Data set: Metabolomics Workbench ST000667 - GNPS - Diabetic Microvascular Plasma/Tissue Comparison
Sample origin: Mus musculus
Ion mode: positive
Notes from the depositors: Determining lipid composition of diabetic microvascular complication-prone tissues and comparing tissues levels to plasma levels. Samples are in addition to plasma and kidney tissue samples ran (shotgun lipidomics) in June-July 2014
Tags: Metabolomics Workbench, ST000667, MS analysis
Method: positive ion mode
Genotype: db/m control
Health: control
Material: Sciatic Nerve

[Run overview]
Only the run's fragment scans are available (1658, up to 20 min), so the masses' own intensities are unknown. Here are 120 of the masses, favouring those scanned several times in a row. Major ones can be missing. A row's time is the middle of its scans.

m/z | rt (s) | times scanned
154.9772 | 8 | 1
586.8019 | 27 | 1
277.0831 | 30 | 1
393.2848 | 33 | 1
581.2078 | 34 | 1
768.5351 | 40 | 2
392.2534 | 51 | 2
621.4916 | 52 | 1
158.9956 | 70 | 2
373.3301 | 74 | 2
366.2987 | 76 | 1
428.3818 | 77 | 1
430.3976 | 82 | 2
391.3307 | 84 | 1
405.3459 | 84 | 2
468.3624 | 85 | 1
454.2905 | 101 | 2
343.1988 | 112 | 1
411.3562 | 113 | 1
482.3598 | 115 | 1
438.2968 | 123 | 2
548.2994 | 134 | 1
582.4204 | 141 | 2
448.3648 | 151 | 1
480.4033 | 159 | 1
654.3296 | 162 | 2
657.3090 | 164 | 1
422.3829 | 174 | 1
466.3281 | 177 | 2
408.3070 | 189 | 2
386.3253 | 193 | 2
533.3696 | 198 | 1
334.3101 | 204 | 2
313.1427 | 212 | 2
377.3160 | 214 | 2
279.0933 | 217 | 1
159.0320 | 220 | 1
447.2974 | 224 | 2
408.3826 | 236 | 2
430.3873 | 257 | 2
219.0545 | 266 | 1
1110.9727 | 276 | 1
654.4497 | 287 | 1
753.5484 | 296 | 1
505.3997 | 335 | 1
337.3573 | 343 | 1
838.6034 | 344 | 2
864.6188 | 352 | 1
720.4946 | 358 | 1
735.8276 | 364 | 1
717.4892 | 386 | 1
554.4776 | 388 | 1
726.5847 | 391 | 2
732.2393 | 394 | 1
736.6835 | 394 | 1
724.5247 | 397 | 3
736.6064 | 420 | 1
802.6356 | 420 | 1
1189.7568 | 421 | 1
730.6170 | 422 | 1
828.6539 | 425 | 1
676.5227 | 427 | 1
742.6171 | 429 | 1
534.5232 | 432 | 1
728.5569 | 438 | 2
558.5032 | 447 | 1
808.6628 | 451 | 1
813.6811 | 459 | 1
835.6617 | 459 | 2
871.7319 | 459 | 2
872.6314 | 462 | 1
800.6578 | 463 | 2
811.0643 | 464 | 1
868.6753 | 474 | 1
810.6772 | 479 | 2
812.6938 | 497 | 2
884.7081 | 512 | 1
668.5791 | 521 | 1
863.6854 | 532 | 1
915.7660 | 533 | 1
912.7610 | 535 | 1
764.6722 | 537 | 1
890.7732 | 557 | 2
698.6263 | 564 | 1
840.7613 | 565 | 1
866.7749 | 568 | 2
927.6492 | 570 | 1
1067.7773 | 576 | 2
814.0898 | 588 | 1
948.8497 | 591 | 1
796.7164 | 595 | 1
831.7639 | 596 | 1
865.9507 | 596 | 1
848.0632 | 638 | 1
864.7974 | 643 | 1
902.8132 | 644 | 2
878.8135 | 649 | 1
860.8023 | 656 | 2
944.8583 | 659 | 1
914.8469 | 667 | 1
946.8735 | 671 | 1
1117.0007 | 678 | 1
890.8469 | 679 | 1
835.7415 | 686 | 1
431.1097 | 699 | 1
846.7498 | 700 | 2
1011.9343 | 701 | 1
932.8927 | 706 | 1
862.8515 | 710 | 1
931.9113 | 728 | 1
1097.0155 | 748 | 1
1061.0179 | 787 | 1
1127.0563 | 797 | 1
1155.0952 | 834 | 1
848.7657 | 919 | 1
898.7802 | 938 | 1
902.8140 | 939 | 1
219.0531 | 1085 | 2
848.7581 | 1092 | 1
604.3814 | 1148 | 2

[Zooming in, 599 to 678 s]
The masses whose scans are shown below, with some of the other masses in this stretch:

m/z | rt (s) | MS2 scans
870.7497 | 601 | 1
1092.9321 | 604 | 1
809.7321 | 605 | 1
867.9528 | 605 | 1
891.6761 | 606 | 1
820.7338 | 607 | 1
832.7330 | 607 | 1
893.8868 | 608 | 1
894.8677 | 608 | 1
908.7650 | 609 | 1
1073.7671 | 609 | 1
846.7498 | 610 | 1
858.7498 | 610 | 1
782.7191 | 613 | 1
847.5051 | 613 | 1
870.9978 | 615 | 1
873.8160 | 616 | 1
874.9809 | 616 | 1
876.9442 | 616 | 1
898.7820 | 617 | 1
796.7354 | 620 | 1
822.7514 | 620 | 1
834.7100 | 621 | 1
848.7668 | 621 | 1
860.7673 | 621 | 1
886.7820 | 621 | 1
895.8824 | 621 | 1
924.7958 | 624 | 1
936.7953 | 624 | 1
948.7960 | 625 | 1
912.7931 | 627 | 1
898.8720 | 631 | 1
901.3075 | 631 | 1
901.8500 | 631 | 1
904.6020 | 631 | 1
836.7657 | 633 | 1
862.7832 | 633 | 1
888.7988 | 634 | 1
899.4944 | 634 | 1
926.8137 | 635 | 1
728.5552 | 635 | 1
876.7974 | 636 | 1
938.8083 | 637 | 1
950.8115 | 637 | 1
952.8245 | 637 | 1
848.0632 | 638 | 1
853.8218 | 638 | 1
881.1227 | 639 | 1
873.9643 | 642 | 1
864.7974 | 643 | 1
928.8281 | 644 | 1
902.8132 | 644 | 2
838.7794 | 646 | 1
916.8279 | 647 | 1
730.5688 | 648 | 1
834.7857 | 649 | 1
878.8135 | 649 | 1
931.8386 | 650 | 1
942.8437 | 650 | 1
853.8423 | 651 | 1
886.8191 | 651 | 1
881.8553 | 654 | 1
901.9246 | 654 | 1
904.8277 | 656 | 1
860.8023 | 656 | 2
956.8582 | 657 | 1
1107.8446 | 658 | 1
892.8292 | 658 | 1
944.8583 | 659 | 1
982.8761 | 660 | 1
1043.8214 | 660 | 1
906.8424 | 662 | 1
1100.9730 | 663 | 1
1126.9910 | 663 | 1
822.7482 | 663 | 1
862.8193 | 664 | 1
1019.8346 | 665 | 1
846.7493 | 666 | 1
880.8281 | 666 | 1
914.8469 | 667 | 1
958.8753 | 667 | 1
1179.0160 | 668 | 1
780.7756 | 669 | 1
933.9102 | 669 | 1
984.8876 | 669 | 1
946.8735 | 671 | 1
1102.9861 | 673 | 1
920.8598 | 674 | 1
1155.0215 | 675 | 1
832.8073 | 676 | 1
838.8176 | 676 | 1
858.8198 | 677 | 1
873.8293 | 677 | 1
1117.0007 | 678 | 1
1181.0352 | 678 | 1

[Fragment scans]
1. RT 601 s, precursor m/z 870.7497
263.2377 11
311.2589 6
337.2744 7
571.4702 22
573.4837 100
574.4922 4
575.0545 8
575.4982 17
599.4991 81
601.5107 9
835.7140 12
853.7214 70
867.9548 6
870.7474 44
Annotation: triacylglycerol; TG 52:5; C55H96O6; [M+NH4]+.
Assigned peaks: 263.2377 C18H31O+; 311.2589 C19H35O3+; 337.2744 C21H37O3+; 571.4702 C37H63O4+; 835.7140 C55H95O5+ loss of H2O + NH3; 870.7474 C55H100NO6+ precursor

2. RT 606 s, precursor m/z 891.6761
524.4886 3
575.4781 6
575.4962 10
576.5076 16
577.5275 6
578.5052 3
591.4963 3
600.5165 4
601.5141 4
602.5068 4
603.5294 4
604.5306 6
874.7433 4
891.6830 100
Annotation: Appears at about the same time as scan 1, and the two masses fit one molecule, C55H96O6, as [M+NH4]+ there and [M+K]+ here. That would make the ion C55H96KO6+.
Assigned peaks: 575.4781 C35H68KO3+; 575.4962 C39H68K+; 576.5076 C37H68O4+•; 591.4963 C37H67O5+; 601.5141 C41H70K+; 603.5294 C41H72K+; 604.5306 C41H73K+•; 891.6830 C55H96KO6+ precursor

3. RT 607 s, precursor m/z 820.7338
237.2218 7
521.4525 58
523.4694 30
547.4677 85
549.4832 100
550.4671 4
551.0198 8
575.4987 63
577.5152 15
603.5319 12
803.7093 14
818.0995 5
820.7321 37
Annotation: [M+NH4]+ of TG 48:2, C51H94O6 (rule-based lipid annotation).
Assigned peaks: 237.2218 C16H29O+; 523.4694 C33H63O4+; 577.5152 C37H69O4+; 603.5319 C39H71O4+; 803.7093 C51H95O6+ loss of NH3; 820.7321 C51H98NO6+ precursor

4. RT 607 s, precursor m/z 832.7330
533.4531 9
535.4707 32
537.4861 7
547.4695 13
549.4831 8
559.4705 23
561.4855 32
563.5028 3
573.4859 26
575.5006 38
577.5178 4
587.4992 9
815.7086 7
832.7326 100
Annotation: Level 3: TG 49:3 | C52H94O6 | [M+NH4]+.
Assigned peaks: 533.4531 C34H61O4+; 535.4707 C34H63O4+; 537.4861 C34H65O4+; 547.4695 C35H63O4+; 559.4705 C36H63O4+; 561.4855 C36H65O4+; 563.5028 C36H67O4+; 573.4859 C37H65O4+; 575.5006 C37H67O4+; 577.5178 C37H69O4+; 815.7086 C52H95O6+ loss of NH3; 832.7326 C52H98NO6+ precursor

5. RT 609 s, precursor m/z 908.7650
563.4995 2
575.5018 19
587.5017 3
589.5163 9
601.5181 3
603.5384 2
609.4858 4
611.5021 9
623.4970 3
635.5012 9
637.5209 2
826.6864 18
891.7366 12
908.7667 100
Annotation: Ion formula C58H102NO6+; adduct and structure open. (p = 0.98). Likely class: Glycerolipids.
Assigned peaks: 575.5018 C37H67O4+; 587.5017 C38H67O4+; 589.5163 C38H69O4+; 601.5181 C39H69O4+; 609.4858 C40H65O4+; 611.5021 C40H67O4+; 635.5012 C42H67O4+; 637.5209 C42H69O4+; 826.6864 C52H92NO6+ loss of C6H10; 908.7667 C58H102NO6+ precursor

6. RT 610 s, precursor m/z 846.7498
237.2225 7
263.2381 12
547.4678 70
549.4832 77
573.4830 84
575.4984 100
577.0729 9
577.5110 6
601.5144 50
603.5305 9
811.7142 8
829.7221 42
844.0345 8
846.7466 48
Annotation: triacylglycerol; TG 50:3; C53H96O6; [M+NH4]+.
Assigned peaks: 237.2225 C16H29O+; 263.2381 C18H31O+; 811.7142 C53H95O5+ loss of H2O + NH3; 846.7466 C53H100NO6+ precursor

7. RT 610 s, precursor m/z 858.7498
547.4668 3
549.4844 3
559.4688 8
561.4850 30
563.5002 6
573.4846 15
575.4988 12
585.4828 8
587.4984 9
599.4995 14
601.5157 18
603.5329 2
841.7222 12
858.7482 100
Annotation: Level 3: TG 51:4 | C54H96O6 | [M+NH4]+.
Assigned peaks: 549.4844 C35H65O4+; 559.4688 C36H63O4+; 561.4850 C36H65O4+; 563.5002 C36H67O4+; 573.4846 C37H65O4+; 599.4995 C39H67O4+; 601.5157 C39H69O4+; 603.5329 C39H71O4+; 858.7482 C54H100NO6+ precursor

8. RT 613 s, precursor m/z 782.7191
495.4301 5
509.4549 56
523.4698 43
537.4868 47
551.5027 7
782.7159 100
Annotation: Lipid: TG 45:0 (C48H92O6, [M+NH4]+).
Assigned peaks: 509.4549 C32H61O4+; 523.4698 C33H63O4+; 537.4868 C34H65O4+; 551.5027 C35H67O4+; 782.7159 C48H96NO6+ precursor

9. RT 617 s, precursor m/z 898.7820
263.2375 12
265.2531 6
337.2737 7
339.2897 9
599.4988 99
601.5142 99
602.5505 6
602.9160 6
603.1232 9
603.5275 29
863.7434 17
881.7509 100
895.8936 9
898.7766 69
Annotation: The ion is best explained as C57H104NO6+.
Assigned peaks: 263.2375 C18H31O+; 265.2531 C18H33O+; 337.2737 C21H37O3+; 339.2897 C21H39O3+; 602.5505 C39H72NO3+; 863.7434 C57H99O5+ loss of H2O + NH3; 898.7766 C57H104NO6+ precursor

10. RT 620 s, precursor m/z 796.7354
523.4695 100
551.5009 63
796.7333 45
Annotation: Level 3: TG 46:0 | C49H94O6 | [M+NH4]+.
Assigned peaks: 523.4695 C33H63O4+; 551.5009 C35H67O4+; 796.7333 C49H98NO6+ precursor

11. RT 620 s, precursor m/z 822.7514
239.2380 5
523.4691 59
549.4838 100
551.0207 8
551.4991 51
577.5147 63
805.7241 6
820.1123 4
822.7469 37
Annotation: [M+NH4]+ of TG 48:1, C51H96O6 (rule-based lipid annotation).
Assigned peaks: 239.2380 C16H31O+; 523.4691 C33H63O4+; 805.7241 C51H97O6+ loss of NH3; 822.7469 C51H100NO6+ precursor

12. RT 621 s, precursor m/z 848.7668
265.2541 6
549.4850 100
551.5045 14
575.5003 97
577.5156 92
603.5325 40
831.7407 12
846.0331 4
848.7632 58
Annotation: [M+NH4]+ of TG 50:2, C53H98O6 (rule-based lipid annotation).
Assigned peaks: 265.2541 C18H33O+; 549.4850 C35H65O4+; 551.5045 C35H67O4+; 575.5003 C37H67O4+; 577.5156 C37H69O4+; 603.5325 C39H71O4+; 831.7407 C53H99O6+ loss of NH3; 848.7632 C53H102NO6+ precursor

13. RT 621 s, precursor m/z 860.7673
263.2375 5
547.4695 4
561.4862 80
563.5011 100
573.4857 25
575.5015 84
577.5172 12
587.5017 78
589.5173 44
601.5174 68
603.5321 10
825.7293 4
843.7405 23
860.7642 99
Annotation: triacylglycerol; TG 51:3; C54H98O6; [M+NH4]+. Only the total of carbons and double bonds is known.
Assigned peaks: 263.2375 C18H31O+; 547.4695 C35H63O4+; 561.4862 C36H65O4+; 563.5011 C36H67O4+; 573.4857 C37H65O4+; 575.5015 C37H67O4+; 577.5172 C37H69O4+; 587.5017 C38H67O4+; 589.5173 C38H69O4+; 601.5174 C39H69O4+; 603.5321 C39H71O4+; 825.7293 C54H97O5+ loss of H2O + NH3; 843.7405 C54H99O6+ loss of NH3; 860.7642 C54H102NO6+ precursor

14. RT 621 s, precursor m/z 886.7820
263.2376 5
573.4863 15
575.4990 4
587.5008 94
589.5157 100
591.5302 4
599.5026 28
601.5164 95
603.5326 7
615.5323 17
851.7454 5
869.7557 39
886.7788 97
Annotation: Level 3: TG 53:4 | C56H100O6 | [M+NH4]+.
Assigned peaks: 263.2376 C18H31O+; 573.4863 C37H65O4+; 587.5008 C38H67O4+; 589.5157 C38H69O4+; 599.5026 C39H67O4+; 601.5164 C39H69O4+; 603.5326 C39H71O4+; 615.5323 C40H71O4+; 851.7454 C56H99O5+ loss of H2O + NH3; 869.7557 C56H101O6+ loss of NH3; 886.7788 C56H104NO6+ precursor

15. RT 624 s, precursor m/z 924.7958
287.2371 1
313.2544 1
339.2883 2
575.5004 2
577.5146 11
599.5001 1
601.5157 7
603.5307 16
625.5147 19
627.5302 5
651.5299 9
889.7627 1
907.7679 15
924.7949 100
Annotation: Ion formula C59H106NO6+; adduct and structure open.

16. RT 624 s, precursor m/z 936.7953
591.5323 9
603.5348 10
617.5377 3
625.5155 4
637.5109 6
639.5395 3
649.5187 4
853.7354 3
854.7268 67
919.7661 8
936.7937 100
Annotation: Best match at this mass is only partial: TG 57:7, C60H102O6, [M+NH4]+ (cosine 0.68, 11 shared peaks).

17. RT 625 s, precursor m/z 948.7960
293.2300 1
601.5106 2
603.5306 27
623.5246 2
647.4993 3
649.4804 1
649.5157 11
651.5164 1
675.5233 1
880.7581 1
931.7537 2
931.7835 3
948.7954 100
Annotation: Level 3: TG 58:8 | C61H102O6 | [M+NH4]+.
Assigned peaks: 603.5306 C39H71O4+; 623.5246 C38H71O6+; 647.4993 C43H67O4+; 649.4804 C42H65O5+; 649.5157 C43H69O4+; 880.7581 C60H98NO3+; 948.7954 C61H106NO6+ precursor

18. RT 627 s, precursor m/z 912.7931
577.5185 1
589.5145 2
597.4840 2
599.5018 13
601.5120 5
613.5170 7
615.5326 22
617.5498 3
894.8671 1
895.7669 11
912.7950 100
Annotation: Ion formula C58H106NO6+; adduct and structure open. (p = 0.99). Likely class: Glycerolipids.
Assigned peaks: 577.5185 C37H69O4+; 597.4840 C39H65O4+; 599.5018 C39H67O4+; 613.5170 C40H69O4+; 615.5326 C40H71O4+; 617.5498 C40H73O4+; 912.7950 C58H106NO6+ precursor

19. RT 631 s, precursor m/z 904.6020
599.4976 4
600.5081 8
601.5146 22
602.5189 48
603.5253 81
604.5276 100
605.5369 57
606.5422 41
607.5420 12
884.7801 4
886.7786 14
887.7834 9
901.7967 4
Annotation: Best ion formula, uncertain: C51H87NO10P+. The call may need more than this one scan. (p = 0.51).
Assigned peaks: 600.5081 C35H71NO4P+; 605.5369 C35H73O7+; 606.5422 C38H72NO4+

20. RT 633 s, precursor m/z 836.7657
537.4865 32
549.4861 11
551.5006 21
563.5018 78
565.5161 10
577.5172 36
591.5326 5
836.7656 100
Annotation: Level 3: TG 49:1 | C52H98O6 | [M+NH4]+.
Assigned peaks: 537.4865 C34H65O4+; 549.4861 C35H65O4+; 551.5006 C35H67O4+; 563.5018 C36H67O4+; 565.5161 C36H69O4+; 577.5172 C37H69O4+; 591.5326 C38H71O4+; 836.7656 C52H102NO6+ precursor

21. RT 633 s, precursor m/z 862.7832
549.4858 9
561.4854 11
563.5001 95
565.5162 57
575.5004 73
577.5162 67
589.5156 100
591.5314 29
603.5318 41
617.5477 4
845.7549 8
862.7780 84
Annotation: Lipid: TG 51:2 (C54H100O6, [M+NH4]+).
Assigned peaks: 549.4858 C35H65O4+; 561.4854 C36H65O4+; 563.5001 C36H67O4+; 565.5162 C36H69O4+; 575.5004 C37H67O4+; 577.5162 C37H69O4+; 589.5156 C38H69O4+; 591.5314 C38H71O4+; 603.5318 C39H71O4+; 617.5477 C40H73O4+; 845.7549 C54H101O6+ loss of NH3; 862.7780 C54H104NO6+ precursor

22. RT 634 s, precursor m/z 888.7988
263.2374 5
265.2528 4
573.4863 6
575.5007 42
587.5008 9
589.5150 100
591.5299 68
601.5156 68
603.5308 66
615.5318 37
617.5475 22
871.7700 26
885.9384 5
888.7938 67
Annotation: triacylglycerol; TG 53:3; C56H102O6; [M+NH4]+.
Assigned peaks: 263.2374 C18H31O+; 265.2528 C18H33O+; 573.4863 C37H65O4+; 575.5007 C37H67O4+; 587.5008 C38H67O4+; 601.5156 C39H69O4+; 603.5308 C39H71O4+; 615.5318 C40H71O4+; 617.5475 C40H73O4+; 871.7700 C56H103O6+ loss of NH3; 888.7938 C56H106NO6+ precursor

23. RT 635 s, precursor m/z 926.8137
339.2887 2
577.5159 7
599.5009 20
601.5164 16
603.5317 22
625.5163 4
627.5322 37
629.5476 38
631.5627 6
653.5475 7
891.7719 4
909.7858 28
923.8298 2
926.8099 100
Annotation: [M+NH4]+ of TG 56:5, C59H104O6 (rule-based lipid annotation).
Assigned peaks: 339.2887 C21H39O3+; 577.5159 C37H69O4+; 599.5009 C39H67O4+; 601.5164 C39H69O4+; 603.5317 C39H71O4+; 625.5163 C41H69O4+; 627.5322 C41H71O4+; 629.5476 C41H73O4+; 631.5627 C41H75O4+; 653.5475 C43H73O4+; 909.7858 C59H105O6+ loss of NH3; 926.8099 C59H108NO6+ precursor

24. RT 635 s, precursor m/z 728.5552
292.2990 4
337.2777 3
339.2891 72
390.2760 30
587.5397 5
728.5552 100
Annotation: Likely formula C41H78NO7P ([M+H]+, ion C41H79NO7P+). (p = 1.00). Likely class: Glycerophospholipids.
Assigned peaks: 292.2990 C20H38N+; 339.2891 C21H39O3+; 390.2760 C20H41NO4P+; 587.5397 C39H71O3+; 728.5552 C41H79NO7P+ precursor

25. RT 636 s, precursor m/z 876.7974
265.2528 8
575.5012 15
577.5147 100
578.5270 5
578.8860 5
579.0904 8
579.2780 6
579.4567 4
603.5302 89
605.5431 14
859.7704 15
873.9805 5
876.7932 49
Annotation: Lipid: TG 52:2 (C55H102O6, [M+NH4]+).
Assigned peaks: 265.2528 C18H33O+; 575.5012 C37H67O4+; 859.7704 C55H103O6+ loss of NH3; 876.7932 C55H106NO6+ precursor

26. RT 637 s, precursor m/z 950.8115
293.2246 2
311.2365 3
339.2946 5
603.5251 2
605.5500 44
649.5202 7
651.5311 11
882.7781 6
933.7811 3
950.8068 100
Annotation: triacylglycerol; TG 58:7; C61H104O6; [M+NH4]+.
Assigned peaks: 293.2246 C22H29+; 311.2365 C22H31O+; 605.5500 C39H73O4+; 649.5202 C43H69O4+; 651.5311 C43H71O4+; 950.8068 C61H108NO6+ precursor

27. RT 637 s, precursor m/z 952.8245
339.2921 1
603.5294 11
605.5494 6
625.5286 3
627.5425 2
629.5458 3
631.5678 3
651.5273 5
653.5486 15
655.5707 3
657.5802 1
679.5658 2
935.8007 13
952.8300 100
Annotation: Ion formula C61H110NO6+; adduct and structure open. (p = 1.00).
Assigned peaks: 605.5494 C39H73O4+; 631.5678 C41H75O4+; 653.5486 C43H73O4+; 657.5802 C43H77O4+; 679.5658 C45H75O4+; 935.8007 C61H107O6+ loss of NH3; 952.8300 C61H110NO6+ precursor

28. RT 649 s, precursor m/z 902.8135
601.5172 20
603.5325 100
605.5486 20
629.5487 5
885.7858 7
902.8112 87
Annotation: triacylglycerol; TG 54:3; C57H104O6; [M+NH4]+.
Assigned peaks: 601.5172 C39H69O4+; 603.5325 C39H71O4+; 605.5486 C39H73O4+; 629.5487 C41H73O4+; 885.7858 C57H105O6+ loss of NH3; 902.8112 C57H108NO6+ precursor

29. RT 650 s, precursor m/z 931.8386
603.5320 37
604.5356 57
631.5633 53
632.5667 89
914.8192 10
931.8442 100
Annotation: Best ion formula, uncertain: C58H111N2O6+. This ion alone may not settle the call. (p = 0.60).
Assigned peaks: 914.8192 C58H108NO6+ loss of NH3; 931.8442 C58H111N2O6+ precursor

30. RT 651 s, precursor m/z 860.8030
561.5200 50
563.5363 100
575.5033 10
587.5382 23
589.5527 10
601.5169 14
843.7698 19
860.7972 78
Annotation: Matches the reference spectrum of TG O-52:3: C55H102O5, ion [M+NH4]+.
Assigned peaks: 563.5363 C37H71O3+; 575.5033 C37H67O4+; 587.5382 C39H71O3+; 860.7972 C55H106NO5+ precursor

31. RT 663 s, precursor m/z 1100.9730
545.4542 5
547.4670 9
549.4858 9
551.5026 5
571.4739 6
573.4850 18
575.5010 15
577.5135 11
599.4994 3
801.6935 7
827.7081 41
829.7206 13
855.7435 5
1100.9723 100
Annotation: Best ion formula, uncertain: C69H130NO8+.

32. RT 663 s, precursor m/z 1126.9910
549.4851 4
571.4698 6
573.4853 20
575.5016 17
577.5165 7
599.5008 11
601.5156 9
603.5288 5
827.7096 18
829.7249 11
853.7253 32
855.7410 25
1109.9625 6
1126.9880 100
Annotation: Best ion formula, uncertain: C71H132NO8+. (p = 0.67).
Assigned peaks: 827.7096 C53H95O6+; 829.7249 C53H97O6+; 853.7253 C55H97O6+; 855.7410 C55H99O6+; 1109.9625 C71H129O8+ loss of NH3; 1126.9880 C71H132NO8+ precursor

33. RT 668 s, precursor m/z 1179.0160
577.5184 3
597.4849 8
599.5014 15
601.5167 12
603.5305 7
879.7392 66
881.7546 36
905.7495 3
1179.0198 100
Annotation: Best ion formula, uncertain: C75H136NO8+. (p = 0.66).
Assigned peaks: 879.7392 C57H99O6+; 881.7546 C57H101O6+; 1179.0198 C75H136NO8+ precursor
Structure candidates for C75H132O8 [M+NH4]+, most likely first: CCC=CCC=CCC=CCCCCCCCC(=O)OC(COC(=O)CCCCCCCC=CCC=CCCCCC)COC(=O)CCCCCC(CCCCCCCCCCC)OC(=O)CCCCCCCC=CCCCCCCCC (in silico) (0.11); other (0.89)

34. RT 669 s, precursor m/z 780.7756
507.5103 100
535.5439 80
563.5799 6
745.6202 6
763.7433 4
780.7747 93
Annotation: Best ion formula, uncertain: C50H102NO4+. (p = 0.70).
Assigned peaks: 507.5103 C34H67O2+; 535.5439 C36H71O2+; 563.5799 C38H75O2+; 780.7747 C50H102NO4+ precursor

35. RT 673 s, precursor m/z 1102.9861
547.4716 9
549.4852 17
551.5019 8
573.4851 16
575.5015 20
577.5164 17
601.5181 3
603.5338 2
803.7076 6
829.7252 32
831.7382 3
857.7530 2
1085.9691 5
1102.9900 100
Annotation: Best ion formula, uncertain: C69H132NO8+.

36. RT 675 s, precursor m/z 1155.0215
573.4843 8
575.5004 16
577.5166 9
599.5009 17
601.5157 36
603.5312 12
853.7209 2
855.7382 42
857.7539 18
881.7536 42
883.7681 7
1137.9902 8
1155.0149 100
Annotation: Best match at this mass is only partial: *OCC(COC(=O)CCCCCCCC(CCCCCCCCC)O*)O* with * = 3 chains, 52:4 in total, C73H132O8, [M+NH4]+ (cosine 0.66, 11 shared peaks).

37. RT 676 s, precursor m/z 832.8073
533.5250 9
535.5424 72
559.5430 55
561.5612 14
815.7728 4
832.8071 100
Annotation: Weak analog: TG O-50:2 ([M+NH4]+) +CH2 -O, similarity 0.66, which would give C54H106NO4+.

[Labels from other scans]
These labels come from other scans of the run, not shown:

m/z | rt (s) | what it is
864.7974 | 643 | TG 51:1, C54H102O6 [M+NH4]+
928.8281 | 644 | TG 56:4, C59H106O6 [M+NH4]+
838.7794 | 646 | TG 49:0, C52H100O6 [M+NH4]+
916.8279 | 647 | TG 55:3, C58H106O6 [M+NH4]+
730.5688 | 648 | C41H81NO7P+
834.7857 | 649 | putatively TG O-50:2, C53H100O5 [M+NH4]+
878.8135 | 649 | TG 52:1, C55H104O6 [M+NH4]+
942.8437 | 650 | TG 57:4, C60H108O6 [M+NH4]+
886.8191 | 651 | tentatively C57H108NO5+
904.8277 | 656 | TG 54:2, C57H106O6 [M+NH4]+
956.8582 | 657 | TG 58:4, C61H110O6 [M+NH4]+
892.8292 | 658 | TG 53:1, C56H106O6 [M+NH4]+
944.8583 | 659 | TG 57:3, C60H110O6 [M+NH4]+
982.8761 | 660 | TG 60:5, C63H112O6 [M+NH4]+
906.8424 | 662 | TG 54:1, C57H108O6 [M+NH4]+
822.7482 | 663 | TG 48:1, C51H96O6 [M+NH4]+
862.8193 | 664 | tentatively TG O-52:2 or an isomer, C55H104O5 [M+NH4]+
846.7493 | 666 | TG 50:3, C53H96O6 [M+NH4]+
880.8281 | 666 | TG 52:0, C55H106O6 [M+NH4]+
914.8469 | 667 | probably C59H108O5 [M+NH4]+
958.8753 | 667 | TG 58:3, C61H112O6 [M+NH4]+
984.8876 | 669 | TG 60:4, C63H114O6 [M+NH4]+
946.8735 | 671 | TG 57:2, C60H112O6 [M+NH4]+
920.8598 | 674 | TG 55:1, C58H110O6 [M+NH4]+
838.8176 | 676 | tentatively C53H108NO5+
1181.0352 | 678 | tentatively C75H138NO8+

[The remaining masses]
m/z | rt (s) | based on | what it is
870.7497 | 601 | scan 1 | TG 52:5, C55H96O6 [M+NH4]+
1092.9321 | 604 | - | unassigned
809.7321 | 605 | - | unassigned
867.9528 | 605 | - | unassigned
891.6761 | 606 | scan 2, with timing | probably [M+K]+ of the molecule that gives 870.7497 (TG 52:5)
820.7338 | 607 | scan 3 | TG 48:2, C51H94O6 [M+NH4]+
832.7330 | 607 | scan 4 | TG 49:3, C52H94O6 [M+NH4]+
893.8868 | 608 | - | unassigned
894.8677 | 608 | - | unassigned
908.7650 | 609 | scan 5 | C58H102NO6+
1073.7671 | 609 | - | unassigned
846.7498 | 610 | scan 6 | TG 50:3, C53H96O6 [M+NH4]+
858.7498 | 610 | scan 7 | TG 51:4, C54H96O6 [M+NH4]+
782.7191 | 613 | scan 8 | TG 45:0, C48H92O6 [M+NH4]+
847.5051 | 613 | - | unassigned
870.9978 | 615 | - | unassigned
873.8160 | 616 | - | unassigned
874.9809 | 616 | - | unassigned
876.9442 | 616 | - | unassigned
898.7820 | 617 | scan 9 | C57H104NO6+
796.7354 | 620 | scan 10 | TG 46:0, C49H94O6 [M+NH4]+
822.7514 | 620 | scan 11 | TG 48:1, C51H96O6 [M+NH4]+
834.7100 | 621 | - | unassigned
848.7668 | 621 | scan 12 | TG 50:2, C53H98O6 [M+NH4]+
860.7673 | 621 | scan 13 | TG 51:3, C54H98O6 [M+NH4]+
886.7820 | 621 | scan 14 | TG 53:4, C56H100O6 [M+NH4]+
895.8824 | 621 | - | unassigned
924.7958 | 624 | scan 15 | probably C59H106NO6+
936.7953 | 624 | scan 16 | unassigned
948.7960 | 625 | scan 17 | TG 58:8, C61H102O6 [M+NH4]+
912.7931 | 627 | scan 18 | C58H106NO6+
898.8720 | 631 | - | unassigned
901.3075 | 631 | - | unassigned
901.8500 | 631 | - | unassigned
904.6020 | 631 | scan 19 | tentatively C51H87NO10P+
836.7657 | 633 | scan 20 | TG 49:1, C52H98O6 [M+NH4]+
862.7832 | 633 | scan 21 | TG 51:2, C54H100O6 [M+NH4]+
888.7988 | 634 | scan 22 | TG 53:3, C56H102O6 [M+NH4]+
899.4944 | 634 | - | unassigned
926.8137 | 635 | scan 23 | TG 56:5, C59H104O6 [M+NH4]+
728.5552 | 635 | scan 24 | probably C41H78NO7P [M+H]+
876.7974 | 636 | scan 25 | TG 52:2, C55H102O6 [M+NH4]+
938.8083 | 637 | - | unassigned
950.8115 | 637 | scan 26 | TG 58:7, C61H104O6 [M+NH4]+
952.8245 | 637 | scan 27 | C61H110NO6+
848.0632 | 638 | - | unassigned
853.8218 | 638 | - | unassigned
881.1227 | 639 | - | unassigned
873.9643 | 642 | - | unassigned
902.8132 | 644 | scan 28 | TG 54:3, C57H104O6 [M+NH4]+
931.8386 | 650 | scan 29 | tentatively C58H111N2O6+
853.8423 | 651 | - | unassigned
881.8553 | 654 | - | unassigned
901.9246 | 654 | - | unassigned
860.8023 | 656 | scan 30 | putatively TG O-52:3, C55H102O5 [M+NH4]+
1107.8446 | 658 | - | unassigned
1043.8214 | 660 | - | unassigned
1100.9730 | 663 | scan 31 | tentatively C69H130NO8+
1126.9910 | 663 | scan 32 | tentatively C71H132NO8+
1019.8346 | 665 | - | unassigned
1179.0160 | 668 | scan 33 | tentatively C75H136NO8+
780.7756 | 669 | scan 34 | tentatively C50H102NO4+
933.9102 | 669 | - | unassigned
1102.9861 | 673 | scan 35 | tentatively C69H132NO8+
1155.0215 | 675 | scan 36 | unassigned
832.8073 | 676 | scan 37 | unassigned
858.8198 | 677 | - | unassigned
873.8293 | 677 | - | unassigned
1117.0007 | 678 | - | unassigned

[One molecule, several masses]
- At 601 s, 2 masses probably come from one molecule, TG 52:5 (C55H96O6): 870.7497 [M+NH4]+ and 891.6761 [M+K]+.